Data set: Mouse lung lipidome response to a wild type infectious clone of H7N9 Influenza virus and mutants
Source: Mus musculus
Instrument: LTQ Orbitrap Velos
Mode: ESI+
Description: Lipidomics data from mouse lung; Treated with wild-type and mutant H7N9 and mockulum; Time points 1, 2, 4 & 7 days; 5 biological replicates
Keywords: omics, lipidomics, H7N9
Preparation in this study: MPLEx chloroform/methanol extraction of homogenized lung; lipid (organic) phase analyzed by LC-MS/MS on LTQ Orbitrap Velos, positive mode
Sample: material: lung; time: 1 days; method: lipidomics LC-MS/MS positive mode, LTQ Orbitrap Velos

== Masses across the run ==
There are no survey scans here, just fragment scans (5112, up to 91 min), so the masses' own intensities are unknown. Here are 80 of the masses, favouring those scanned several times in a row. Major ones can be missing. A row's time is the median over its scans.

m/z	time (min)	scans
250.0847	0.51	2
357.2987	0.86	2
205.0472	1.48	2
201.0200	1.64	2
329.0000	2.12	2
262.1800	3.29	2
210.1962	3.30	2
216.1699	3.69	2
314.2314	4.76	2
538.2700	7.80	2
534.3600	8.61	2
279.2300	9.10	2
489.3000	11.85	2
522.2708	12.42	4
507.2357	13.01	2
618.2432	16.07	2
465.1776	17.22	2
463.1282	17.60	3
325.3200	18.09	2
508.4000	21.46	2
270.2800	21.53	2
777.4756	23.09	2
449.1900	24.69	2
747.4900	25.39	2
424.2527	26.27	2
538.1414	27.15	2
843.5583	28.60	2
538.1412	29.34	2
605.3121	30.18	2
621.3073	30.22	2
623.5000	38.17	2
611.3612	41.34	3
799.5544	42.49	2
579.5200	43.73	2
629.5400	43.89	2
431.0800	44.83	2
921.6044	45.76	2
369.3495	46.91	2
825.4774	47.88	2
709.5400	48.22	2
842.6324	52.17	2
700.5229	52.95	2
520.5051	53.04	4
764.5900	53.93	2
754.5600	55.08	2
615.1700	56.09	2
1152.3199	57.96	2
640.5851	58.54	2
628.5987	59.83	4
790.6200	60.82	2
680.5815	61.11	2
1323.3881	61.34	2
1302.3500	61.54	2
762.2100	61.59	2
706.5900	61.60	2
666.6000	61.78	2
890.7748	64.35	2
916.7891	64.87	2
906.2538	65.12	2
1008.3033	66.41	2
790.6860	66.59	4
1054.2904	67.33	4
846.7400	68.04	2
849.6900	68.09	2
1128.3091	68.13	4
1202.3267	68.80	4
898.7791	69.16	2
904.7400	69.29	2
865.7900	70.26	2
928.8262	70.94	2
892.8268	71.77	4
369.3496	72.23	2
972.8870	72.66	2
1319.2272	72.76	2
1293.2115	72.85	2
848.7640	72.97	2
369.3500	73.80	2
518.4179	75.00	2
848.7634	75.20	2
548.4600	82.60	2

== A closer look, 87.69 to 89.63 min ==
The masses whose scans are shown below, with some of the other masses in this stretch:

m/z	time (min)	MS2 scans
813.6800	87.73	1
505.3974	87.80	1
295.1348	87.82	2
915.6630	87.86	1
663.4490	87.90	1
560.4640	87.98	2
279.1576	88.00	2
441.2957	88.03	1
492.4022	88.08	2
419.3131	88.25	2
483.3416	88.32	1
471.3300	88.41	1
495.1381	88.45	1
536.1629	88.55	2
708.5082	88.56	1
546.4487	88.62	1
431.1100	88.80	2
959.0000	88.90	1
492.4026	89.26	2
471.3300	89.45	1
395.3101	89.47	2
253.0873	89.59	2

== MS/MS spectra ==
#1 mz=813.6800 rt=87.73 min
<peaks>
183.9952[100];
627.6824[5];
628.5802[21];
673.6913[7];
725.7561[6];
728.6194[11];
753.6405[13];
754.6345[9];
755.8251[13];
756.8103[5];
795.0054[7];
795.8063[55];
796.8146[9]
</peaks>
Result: Tentative composition C47H94N2O6P+. A better scan would help confirm this.

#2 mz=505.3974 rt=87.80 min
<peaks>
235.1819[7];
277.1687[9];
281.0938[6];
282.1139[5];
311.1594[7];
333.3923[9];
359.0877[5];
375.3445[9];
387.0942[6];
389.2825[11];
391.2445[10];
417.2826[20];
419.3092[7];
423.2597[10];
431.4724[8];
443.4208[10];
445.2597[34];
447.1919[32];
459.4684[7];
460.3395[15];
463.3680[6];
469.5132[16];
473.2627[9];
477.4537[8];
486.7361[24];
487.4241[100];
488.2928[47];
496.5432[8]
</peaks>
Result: Tentative composition C30H53N2O4+. A better scan would help confirm this. Some main peaks are unassigned, so the spectrum may be mixed.

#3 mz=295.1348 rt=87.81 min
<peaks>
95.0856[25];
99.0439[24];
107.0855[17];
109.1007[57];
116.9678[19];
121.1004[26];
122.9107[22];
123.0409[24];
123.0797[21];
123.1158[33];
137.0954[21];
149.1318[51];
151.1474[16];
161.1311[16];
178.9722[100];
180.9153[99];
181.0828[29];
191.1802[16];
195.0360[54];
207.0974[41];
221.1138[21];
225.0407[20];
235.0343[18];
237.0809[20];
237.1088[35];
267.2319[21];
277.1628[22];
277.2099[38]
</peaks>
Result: Reads as siloxane background ion. A better scan would help confirm this. Estimated probability 0.93.

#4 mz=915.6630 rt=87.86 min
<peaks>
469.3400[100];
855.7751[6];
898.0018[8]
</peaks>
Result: Tentative composition C56H92NaO8+. A better scan would help confirm this. Estimated probability 0.73.
Annotated peaks:
469.3400 = C32H46NaO+

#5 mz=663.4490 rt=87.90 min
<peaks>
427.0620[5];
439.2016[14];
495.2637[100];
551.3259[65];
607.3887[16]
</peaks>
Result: Likely Tris(2,4-di-tert-butylphenyl)phosphate, CC(C)(C)c1ccc(OP(=O)(Oc2ccc(C(C)(C)C)cc2C(C)(C)C)Oc2ccc(C(C)(C)C)cc2C(C)(C)C)c(C(C)(C)C)c1 (C42H63O4P, [M+H]+). Estimated probability 0.80. Class: Organic phosphoric acids and derivatives.
Annotated peaks:
607.3887 = C38H56O4P+ (loss of C4H8)
551.3259 = C34H48O4P+
495.2637 = C30H40O4P+
439.2016 = C26H32O4P+
Possible structures for C42H63O4P [M+H]+ (probability):
Tris(2,4-di-tert-butylphenyl)phosphate, CC(C)(C)c1ccc(OP(=O)(Oc2ccc(C(C)(C)C)cc2C(C)(C)C)Oc2ccc(C(C)(C)C)cc2C(C)(C)C)c(C(C)(C)C)c1, p=0.80
tris(3,5-ditert-butylphenyl) phosphate, CC(C)(C)c1cc(OP(=O)(Oc2cc(C(C)(C)C)cc(C(C)(C)C)c2)Oc2cc(C(C)(C)C)cc(C(C)(C)C)c2)cc(C(C)(C)C)c1, p=0.04
none of these, p=0.16

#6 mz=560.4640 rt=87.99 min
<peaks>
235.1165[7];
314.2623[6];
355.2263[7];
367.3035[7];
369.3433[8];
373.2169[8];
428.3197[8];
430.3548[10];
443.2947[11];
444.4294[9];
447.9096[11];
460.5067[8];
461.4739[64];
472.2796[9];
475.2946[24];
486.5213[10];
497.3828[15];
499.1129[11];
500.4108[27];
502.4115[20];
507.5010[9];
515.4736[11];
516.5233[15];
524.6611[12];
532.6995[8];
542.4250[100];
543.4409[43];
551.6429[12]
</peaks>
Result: Tentative composition C35H62NO4+. A better scan would help confirm this.

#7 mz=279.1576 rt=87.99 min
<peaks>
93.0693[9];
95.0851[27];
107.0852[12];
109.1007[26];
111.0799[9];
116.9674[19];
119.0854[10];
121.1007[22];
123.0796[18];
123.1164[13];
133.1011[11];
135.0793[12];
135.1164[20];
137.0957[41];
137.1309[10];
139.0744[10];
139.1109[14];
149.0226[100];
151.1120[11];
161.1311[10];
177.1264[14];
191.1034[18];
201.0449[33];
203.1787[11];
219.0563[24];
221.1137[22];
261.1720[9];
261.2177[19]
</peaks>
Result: [M+H]+ of C16H22O4; a weak lead is Dibutyl phthalate, CCCCOC(=O)c1ccccc1C(=O)OCCCC or something close to it. Estimated probability 0.58. Class: Benzene and substituted derivatives.
Annotated peaks:
177.1264 = C12H17O+
161.1311 = C12H17+
151.1120 = C10H15O+
149.0226 = C8H5O3+
139.1109 = C9H15O+
139.0744 = C8H11O2+
137.0957 = C9H13O+
135.1164 = C10H15+
135.0793 = C9H11O+
133.1011 = C10H13+
123.1164 = C9H15+
123.0796 = C8H11O+
121.1007 = C9H13+
119.0854 = C9H11+
111.0799 = C7H11O+
109.1007 = C8H13+
107.0852 = C8H11+
95.0851 = C7H11+
93.0693 = C7H9+

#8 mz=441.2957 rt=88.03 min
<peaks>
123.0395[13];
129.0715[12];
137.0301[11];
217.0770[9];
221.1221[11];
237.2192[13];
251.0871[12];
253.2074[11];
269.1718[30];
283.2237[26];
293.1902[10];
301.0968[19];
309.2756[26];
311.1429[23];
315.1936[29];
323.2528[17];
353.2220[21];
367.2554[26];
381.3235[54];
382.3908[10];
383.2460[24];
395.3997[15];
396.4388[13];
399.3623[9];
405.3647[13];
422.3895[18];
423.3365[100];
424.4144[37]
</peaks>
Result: Tentative composition C26H42NaO4+. This ion alone may not settle the call.

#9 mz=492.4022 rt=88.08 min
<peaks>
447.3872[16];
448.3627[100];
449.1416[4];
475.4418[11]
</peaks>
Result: Tentative composition C30H54NO4+. A better scan would help confirm this. Some main peaks are unassigned, so the spectrum may be mixed.

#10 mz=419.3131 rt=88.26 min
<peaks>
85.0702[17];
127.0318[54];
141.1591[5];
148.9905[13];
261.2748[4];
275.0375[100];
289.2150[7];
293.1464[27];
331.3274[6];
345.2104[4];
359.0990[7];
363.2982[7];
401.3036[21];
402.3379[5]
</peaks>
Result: Tentative composition C26H43O4+. Some main peaks are unassigned, so the spectrum may be mixed.

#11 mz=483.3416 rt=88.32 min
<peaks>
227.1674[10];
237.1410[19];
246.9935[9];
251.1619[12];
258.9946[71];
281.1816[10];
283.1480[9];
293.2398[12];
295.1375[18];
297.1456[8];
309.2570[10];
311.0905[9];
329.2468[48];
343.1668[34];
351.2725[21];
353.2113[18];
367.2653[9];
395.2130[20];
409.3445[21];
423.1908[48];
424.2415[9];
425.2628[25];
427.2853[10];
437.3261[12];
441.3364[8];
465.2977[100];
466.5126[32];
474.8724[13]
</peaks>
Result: Composition C29H48NaO4+; not identified further. This ion alone may not settle the call.

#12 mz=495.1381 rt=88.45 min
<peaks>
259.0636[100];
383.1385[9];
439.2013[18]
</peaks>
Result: Ranked ion formulas (unconfirmed): C20H28N2NaO9S+ 0.17.

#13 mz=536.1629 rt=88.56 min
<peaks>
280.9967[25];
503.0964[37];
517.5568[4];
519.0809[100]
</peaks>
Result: Reads as siloxane background ion. A better scan would help confirm this. Estimated probability 0.93.

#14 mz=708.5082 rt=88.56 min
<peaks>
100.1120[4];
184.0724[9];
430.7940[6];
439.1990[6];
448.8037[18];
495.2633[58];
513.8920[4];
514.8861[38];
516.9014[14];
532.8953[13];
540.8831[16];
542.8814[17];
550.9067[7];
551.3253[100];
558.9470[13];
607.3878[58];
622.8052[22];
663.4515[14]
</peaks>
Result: Losses from the precursor: C2H7N to 663.4515. Ranked ion formulas (unconfirmed): C44H71NO4P+ 0.09.

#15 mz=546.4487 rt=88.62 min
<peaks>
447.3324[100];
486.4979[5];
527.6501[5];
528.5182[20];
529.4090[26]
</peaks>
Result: Tentative composition C34H60NO4+. A better scan would help confirm this. Estimated probability 0.77.
Annotated peaks:
447.3324 = C27H45NO4+•

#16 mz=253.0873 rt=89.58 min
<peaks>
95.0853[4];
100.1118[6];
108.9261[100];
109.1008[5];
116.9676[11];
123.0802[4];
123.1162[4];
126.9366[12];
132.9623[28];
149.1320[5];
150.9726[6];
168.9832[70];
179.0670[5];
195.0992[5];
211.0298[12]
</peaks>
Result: By mass alone: 109.1008 C8H13+.

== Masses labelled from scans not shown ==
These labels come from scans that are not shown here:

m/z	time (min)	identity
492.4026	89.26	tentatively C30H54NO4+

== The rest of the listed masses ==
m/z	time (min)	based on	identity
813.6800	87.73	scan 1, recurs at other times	tentatively C47H94N2O6P+ (perhaps background, or a peak's tail)
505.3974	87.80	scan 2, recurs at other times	tentatively C30H53N2O4+ (the spectrum may be mixed) (perhaps background, or a peak's tail)
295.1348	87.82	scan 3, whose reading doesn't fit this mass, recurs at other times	unassigned (perhaps background, or a peak's tail)
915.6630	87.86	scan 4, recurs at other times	tentatively C56H92NaO8+ (perhaps background, or a peak's tail)
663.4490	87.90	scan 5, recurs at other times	likely Tris(2,4-di-tert-butylphenyl)phosphate, C42H63O4P [M+H]+, usually a lab contaminant (perhaps background, or a peak's tail)
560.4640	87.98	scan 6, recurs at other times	tentatively C35H62NO4+ (perhaps background, or a peak's tail)
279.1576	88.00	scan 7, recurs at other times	tentatively Dibutyl phthalate or an isomer, C16H22O4 [M+H]+, usually a lab contaminant (perhaps background, or a peak's tail)
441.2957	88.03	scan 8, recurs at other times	tentatively C26H42NaO4+ (perhaps background, or a peak's tail)
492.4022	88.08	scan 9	tentatively C30H54NO4+ (the spectrum may be mixed)
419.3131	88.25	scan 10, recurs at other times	tentatively C26H43O4+ (the spectrum may be mixed) (perhaps background, or a peak's tail)
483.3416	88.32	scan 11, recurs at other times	probably C29H48NaO4+ (perhaps background, or a peak's tail)
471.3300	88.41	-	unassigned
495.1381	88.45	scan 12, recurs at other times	unassigned (perhaps background, or a peak's tail)
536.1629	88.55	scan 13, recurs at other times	probably a siloxane background ion (perhaps background, or a peak's tail)
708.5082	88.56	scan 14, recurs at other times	unassigned (perhaps background, or a peak's tail)
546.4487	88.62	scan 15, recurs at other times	tentatively C34H60NO4+ (perhaps background, or a peak's tail)
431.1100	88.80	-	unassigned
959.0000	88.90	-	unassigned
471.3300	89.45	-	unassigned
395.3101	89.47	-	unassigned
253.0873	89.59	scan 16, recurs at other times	unassigned (perhaps background, or a peak's tail)